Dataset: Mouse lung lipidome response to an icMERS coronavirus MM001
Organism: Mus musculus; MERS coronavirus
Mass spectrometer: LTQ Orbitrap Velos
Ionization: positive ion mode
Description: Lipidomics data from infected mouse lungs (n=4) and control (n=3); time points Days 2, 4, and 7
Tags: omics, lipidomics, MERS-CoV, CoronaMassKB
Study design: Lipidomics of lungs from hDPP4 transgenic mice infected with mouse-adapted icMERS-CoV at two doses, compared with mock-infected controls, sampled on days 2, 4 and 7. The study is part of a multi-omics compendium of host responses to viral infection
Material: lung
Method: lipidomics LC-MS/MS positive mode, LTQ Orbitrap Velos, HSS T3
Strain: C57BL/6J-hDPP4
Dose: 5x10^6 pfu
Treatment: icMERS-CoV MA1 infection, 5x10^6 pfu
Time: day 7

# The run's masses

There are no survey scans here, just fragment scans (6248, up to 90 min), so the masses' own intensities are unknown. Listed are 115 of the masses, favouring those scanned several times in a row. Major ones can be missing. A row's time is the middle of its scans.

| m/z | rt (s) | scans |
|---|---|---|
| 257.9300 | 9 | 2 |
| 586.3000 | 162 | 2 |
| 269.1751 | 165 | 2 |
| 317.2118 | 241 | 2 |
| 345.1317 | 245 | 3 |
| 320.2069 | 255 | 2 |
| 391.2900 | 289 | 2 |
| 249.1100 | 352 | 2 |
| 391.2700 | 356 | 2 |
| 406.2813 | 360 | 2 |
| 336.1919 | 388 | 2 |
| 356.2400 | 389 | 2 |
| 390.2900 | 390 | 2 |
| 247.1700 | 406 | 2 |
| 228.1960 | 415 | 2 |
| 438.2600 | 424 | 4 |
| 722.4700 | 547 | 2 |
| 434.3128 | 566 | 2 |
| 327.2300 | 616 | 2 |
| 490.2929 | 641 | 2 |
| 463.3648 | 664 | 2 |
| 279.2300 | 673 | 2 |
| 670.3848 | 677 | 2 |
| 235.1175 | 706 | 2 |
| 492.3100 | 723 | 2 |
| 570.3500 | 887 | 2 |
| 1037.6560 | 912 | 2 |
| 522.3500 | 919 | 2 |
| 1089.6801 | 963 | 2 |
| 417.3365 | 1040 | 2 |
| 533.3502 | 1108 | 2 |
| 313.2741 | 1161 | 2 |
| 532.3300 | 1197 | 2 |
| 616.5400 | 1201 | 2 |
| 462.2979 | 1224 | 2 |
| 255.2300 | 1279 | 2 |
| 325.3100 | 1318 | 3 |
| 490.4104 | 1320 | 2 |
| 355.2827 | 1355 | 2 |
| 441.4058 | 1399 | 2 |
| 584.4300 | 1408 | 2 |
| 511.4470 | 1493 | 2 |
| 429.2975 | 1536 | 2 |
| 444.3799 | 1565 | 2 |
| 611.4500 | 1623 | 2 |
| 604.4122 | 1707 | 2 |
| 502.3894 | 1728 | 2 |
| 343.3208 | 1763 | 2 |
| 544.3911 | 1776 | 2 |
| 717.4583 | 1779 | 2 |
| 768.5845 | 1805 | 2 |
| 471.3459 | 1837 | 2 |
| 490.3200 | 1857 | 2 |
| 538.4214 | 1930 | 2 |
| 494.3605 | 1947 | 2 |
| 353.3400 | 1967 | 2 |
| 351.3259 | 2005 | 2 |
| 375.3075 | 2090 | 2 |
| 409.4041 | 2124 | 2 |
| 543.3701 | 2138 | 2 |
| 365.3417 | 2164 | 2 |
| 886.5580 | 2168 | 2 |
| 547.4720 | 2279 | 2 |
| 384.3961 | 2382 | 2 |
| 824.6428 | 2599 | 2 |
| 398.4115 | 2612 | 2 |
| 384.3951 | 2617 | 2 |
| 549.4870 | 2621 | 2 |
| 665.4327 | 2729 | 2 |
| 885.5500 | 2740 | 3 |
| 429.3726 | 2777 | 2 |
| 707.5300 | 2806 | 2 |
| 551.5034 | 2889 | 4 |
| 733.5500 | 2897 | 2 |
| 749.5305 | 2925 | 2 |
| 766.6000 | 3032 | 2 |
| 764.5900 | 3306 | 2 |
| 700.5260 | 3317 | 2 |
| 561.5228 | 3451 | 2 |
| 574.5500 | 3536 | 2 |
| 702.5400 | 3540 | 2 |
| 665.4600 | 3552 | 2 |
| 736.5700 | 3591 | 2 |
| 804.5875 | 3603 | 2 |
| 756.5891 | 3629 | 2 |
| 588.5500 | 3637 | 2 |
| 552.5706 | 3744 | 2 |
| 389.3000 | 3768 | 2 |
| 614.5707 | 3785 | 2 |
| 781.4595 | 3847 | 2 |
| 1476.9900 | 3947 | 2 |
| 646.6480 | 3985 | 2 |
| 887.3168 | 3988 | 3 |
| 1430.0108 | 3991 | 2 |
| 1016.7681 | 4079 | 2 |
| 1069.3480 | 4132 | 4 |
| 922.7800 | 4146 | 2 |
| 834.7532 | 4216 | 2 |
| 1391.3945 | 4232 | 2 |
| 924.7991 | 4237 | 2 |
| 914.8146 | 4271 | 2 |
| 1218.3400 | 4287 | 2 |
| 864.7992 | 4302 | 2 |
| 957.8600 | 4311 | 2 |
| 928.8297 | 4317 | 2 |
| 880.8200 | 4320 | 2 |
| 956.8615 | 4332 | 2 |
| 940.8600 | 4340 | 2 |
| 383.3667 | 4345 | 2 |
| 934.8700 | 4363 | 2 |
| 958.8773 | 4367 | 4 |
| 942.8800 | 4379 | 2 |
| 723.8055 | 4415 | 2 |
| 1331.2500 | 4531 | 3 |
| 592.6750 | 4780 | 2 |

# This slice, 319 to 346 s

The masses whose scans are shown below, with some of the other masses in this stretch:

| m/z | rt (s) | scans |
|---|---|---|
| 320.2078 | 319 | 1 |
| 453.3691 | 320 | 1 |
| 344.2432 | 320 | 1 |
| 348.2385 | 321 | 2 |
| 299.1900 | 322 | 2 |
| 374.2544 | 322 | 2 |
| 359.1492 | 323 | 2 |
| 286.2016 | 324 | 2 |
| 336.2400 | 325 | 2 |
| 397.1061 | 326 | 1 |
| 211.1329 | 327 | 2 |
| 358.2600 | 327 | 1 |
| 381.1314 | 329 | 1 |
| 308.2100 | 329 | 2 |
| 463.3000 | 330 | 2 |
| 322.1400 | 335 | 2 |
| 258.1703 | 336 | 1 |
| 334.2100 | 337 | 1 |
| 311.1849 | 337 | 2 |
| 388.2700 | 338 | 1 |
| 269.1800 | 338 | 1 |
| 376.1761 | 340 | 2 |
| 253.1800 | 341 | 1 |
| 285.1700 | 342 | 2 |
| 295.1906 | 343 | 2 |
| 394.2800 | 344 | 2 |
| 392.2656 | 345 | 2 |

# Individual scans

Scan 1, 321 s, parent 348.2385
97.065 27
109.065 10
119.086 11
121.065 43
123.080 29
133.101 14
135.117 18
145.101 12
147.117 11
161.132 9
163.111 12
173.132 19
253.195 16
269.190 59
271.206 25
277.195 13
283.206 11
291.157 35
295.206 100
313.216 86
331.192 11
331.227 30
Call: Low-mass fragments fit 173.132 C13H17+, 161.132 C12H17+, 147.117 C11H15+, 145.101 C11H13+, 135.117 C10H15+, 133.101 C10H13+, 119.086 C9H11+. No formula scored well. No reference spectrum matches.

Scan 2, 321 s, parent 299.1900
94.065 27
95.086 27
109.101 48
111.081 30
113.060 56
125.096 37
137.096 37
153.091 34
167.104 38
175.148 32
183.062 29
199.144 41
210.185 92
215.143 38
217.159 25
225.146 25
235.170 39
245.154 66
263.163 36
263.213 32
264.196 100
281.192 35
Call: Precursor loses HCl to 263.213. Low-mass fragments fit 109.101 C8H13+, 95.086 C7H11+, 94.065 C6H8N+. No formula scored well. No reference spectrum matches.

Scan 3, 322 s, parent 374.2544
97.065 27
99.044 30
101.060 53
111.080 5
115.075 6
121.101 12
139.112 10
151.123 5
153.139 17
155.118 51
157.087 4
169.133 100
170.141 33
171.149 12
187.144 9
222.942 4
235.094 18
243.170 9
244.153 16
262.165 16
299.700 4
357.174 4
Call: Low-mass fragments fit 153.139 C9H17N2+, 151.123 C9H15N2+, 121.101 C9H13+. Ranked ion formulas (unconfirmed): C20H32N5O2+, score 0.12. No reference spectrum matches.

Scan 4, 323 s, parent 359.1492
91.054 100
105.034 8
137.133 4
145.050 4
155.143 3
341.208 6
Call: Likely formula C20H22O6 ([M+H]+, ion C20H23O6+). (p = 0.77).
Assigned peaks: 91.054 C7H7+; 105.034 C7H5O+; 137.133 C10H17+; 145.050 C6H9O4+

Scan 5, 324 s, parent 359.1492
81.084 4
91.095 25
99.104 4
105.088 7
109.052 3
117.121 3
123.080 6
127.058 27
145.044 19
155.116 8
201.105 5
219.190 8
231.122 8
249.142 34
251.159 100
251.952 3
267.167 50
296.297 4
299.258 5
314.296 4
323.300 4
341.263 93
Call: Ion formula C20H23O6+; adduct and structure open. A better scan would help confirm this. Some main peaks are unassigned, so the spectrum may be mixed.

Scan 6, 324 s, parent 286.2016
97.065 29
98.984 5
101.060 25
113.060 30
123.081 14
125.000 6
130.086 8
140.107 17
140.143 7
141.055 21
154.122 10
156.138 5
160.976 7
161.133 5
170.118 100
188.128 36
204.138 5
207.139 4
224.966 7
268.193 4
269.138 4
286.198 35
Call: Ion formula probably C15H28NO4+. (p = 0.69).
Assigned peaks: 97.065 C6H9O+; 101.060 C5H9O2+; 113.060 C6H9O2+; 123.081 C8H11O+; 130.086 C6H12NO2+; 140.107 C8H14NO+; 140.143 C9H18N+; 141.055 C7H9O3+; 154.122 C9H16NO+; 156.138 C9H18NO+; 161.133 C12H17+; 170.118 C9H16NO2+; 188.128 C9H18NO3+ loss of C6H10O; 204.138 C13H18NO+; 207.139 C13H19O2+; 268.193 C15H26NO3+ loss of H2O; 286.198 C15H28NO4+ (precursor)

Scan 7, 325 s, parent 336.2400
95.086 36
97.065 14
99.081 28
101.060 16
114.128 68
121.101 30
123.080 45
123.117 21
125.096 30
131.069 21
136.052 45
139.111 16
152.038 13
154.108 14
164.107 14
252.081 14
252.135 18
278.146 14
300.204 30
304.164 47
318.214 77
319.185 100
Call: Low-mass fragments fit 123.117 C9H15+, 121.101 C9H13+, 114.128 C7H16N+, 95.086 C7H11+. No formula scored well. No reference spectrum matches.

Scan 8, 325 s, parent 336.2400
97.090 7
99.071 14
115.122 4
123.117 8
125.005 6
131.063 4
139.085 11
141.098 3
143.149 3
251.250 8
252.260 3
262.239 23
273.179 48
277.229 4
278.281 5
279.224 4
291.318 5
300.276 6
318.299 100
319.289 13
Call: Precursor loses C2H2O3 to 262.239. Low-mass fragments fit 123.117 C9H15+. No formula scored well. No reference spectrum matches.

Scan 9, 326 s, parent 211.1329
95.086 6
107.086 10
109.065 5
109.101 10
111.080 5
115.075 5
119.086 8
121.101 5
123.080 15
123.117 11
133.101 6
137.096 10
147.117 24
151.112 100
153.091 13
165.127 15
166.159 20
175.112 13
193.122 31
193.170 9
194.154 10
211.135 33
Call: Likely formula C12H18O3 ([M+H]+, ion C12H19O3+). (p = 0.84).
Assigned peaks: 95.086 C7H11+; 107.086 C8H11+; 109.065 C7H9O+; 109.101 C8H13+; 111.080 C7H11O+; 115.075 C6H11O2+ loss of C6H8O; 119.086 C9H11+ loss of C3H8O3; 121.101 C9H13+ loss of C3H6O3; 123.080 C8H11O+ loss of C4H8O2; 123.117 C9H15+ loss of C3H4O3; 133.101 C10H13+ loss of C2H6O3; 137.096 C9H13O+ loss of C3H6O2; 147.117 C11H15+ loss of CH2O2 + H2O; 151.112 C10H15O+ loss of C2H4O2; 153.091 C9H13O2+ loss of C3H6O; 165.127 C11H17O+ loss of CH2O2; 175.112 C12H15O+ loss of 2 H2O; 193.122 C12H17O2+ loss of H2O; 211.135 C12H19O3+ (precursor)

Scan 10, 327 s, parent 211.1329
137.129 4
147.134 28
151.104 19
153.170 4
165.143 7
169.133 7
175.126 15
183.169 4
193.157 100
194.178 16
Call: Ion formula C12H19O3+; adduct and structure open. A better scan would help confirm this. Some main peaks are unassigned, so the spectrum may be mixed.

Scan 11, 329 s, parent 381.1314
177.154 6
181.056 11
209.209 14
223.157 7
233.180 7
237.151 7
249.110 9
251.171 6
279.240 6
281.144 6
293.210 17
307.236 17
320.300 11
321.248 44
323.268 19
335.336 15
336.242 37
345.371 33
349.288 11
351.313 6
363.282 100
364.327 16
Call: Ion formula probably C20H22NaO6+. Another ion of the same compound would help confirm this. Some main peaks are unassigned, so the spectrum may be mixed.

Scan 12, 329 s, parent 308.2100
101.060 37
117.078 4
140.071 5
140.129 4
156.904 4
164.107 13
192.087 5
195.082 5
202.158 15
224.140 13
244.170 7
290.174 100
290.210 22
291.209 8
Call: Ranked ion formulas (unconfirmed): C13H31N3O3P+, score 0.16. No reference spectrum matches.

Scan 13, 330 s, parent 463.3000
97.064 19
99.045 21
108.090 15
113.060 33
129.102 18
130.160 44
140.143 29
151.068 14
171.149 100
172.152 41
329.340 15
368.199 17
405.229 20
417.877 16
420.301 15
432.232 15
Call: Low-mass fragments fit 140.143 C9H18N+, 130.160 C8H20N+. No formula scored well. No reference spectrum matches.

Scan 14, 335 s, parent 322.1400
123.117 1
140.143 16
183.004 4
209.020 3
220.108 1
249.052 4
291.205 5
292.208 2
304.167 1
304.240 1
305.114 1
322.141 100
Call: Ranked ion formulas (unconfirmed): C15H20N3O5+, score 0.61. If right, neutral C15H19N3O5, [M+H]+. Under C15H20N3O5+: fragment formulas: 305.114 C15H17N2O5+, 249.052 C11H9N2O5+, 220.108 C11H14N3O2+, 209.020 C8H5N2O5+, 123.117 C9H15+. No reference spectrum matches.

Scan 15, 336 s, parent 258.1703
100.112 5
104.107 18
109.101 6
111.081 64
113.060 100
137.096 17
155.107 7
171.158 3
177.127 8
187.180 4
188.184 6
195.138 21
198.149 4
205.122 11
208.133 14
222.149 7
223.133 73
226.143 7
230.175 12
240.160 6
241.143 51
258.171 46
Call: Ion formula C13H24NO4+; adduct and structure open. (p = 1.00).
Assigned peaks: 109.101 C8H13+; 111.081 C7H11O+; 113.060 C6H9O2+; 137.096 C9H13O+; 155.107 C9H15O2+; 177.127 C12H17O+; 195.138 C12H19O2+ loss of CH5NO2; 205.122 C13H17O2+ loss of 2 H2O + NH3; 208.133 C12H18NO2+; 222.149 C13H20NO2+ loss of 2 H2O; 223.133 C13H19O3+ loss of H2O + NH3; 226.143 C12H20NO3+ loss of CH4O; 230.175 C12H24NO3+ loss of CO; 240.160 C13H22NO3+ loss of H2O; 241.143 C13H21O4+ loss of NH3; 258.171 C13H24NO4+ (precursor)

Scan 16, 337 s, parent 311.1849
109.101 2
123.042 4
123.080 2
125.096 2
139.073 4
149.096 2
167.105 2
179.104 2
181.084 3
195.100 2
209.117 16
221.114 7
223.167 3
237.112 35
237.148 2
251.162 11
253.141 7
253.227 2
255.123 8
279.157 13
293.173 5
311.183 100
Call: Ion formula probably C17H27O5+. (p = 0.55).
Assigned peaks: 109.101 C8H13+; 123.080 C8H11O+; 125.096 C8H13O+; 149.096 C10H13O+; 209.117 C12H17O3+; 237.112 C13H17O4+ loss of C4H10O; 237.148 C14H21O3+ loss of C3H6O2; 255.123 C13H19O5+ loss of C4H8; 293.173 C17H25O4+ loss of H2O; 311.183 C17H27O5+ (precursor)

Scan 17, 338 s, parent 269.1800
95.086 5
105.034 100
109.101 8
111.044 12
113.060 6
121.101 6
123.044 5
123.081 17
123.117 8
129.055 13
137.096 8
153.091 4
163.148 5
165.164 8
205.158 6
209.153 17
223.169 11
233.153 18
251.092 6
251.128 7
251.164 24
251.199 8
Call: Low-mass fragments fit 123.117 C9H15+, 121.101 C9H13+, 109.101 C8H13+, 95.086 C7H11+. No formula scored well. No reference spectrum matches.

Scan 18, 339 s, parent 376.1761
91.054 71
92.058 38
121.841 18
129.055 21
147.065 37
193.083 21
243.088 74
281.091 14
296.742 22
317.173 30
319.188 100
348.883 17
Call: Ion formula probably C20H26NO6+. A better scan would help confirm this. (p = 0.66).
Structure candidates for C20H22O6 [M+NH4]+, most likely first: OCC(O)C1OC(c2ccccc2)OC2COC(c3ccccc3)OC21 (0.08); OC1COC(c2ccccc2)OC1C(O)C1COC(c2ccccc2)O1 (0.05); OCC1OC(c2ccccc2)OC2C(CO)OC(c3ccccc3)OC12 (0.05); OC(C1COC(c2ccccc2)O1)C(O)C1COC(c2ccccc2)O1 (0.05); OC1COC(c2ccccc2)OC(C2COC(c3ccccc3)O2)C1O (0.03); not listed (0.74)
Assigned peaks: 91.054 C7H7+; 129.055 C6H9O3+; 147.065 C6H11O4+; 243.088 C11H15O6+; 281.091 C13H15NO6+•; 317.173 C19H25O4+ loss of CHNO2

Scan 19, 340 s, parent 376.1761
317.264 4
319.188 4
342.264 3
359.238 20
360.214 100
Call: Ion formula probably C20H26NO6+. A better scan would help confirm this. Some main peaks are unassigned, so the spectrum may be mixed.

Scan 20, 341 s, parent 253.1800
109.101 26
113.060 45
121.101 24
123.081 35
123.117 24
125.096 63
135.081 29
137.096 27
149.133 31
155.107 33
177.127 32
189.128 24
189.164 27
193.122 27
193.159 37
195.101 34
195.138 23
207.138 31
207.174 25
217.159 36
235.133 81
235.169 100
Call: Likely formula C15H24O3 ([M+H]+, ion C15H25O3+). (p = 0.91).
Assigned peaks: 109.101 C8H13+; 113.060 C6H9O2+; 121.101 C9H13+; 123.081 C8H11O+; 123.117 C9H15+; 125.096 C8H13O+; 135.081 C9H11O+; 137.096 C9H13O+; 149.133 C11H17+; 155.107 C9H15O2+ loss of C6H10O; 177.127 C12H17O+ loss of C3H8O2; 189.128 C13H17O+; 189.164 C14H21+ loss of CH2O2 + H2O; 193.122 C12H17O2+ loss of C3H8O; 193.159 C13H21O+ loss of C2H4O2; 195.101 C11H15O3+ loss of C4H10; 195.138 C12H19O2+ loss of C3H6O; 207.138 C13H19O2+ loss of C2H6O; 207.174 C14H23O+ loss of CH2O2; 217.159 C15H21O+ loss of 2 H2O; 235.169 C15H23O2+ loss of H2O

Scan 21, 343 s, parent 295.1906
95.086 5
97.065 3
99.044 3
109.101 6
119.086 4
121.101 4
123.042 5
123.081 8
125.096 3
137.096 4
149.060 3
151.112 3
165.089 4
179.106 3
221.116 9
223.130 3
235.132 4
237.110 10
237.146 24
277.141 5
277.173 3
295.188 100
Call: Low-mass fragments fit 151.112 C10H15O+, 121.101 C9H13+, 119.086 C9H11+, 109.101 C8H13+, 95.086 C7H11+. No formula scored well. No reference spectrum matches.

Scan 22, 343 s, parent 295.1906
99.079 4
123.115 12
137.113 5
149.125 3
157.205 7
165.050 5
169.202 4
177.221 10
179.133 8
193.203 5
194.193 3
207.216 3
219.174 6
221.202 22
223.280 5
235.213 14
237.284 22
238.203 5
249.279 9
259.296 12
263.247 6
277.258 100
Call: Ion formula C17H27O4+; adduct and structure open. A better scan would help confirm this. Some main peaks are unassigned, so the spectrum may be mixed.

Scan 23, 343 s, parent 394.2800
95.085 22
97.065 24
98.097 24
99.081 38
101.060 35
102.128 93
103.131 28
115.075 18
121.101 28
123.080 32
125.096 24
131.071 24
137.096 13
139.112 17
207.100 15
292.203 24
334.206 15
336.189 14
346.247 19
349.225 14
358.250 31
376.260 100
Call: Low-mass fragments fit 121.101 C9H13+, 102.128 C6H16N+, 98.097 C6H12N+, 95.085 C7H11+. No formula scored well. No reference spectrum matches.

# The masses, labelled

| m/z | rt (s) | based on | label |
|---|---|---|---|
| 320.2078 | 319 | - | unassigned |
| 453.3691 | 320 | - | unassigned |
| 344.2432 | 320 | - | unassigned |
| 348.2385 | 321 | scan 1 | unassigned |
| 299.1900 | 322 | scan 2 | unassigned |
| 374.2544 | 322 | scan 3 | unassigned |
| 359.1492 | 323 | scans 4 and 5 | probably C20H22O6 [M+H]+ |
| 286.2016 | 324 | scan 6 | tentatively C15H28NO4+ |
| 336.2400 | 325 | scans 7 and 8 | unassigned |
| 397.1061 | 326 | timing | probably [M+K]+ of the molecule that gives 359.1492 (C20H22O6) |
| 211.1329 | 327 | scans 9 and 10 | probably C12H18O3 [M+H]+ |
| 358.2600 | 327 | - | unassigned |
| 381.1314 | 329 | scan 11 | tentatively C20H22NaO6+ (the spectrum may be mixed) |
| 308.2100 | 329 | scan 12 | unassigned |
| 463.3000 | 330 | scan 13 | unassigned |
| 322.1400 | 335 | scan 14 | unassigned |
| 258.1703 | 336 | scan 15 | C13H24NO4+ |
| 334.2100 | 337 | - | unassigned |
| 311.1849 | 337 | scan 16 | tentatively C17H27O5+ |
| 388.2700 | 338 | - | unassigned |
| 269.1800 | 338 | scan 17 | unassigned |
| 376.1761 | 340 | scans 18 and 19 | tentatively C20H26NO6+ |
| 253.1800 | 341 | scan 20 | probably C15H24O3 [M+H]+ |
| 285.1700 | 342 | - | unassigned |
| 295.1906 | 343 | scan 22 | probably C17H27O4+ (the spectrum may be mixed) |
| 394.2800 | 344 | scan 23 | unassigned |
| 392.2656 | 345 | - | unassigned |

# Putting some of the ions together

- At 323 s, 2 masses probably come from one molecule, C20H22O6: 359.1492 [M+H]+ and 397.1061 [M+K]+.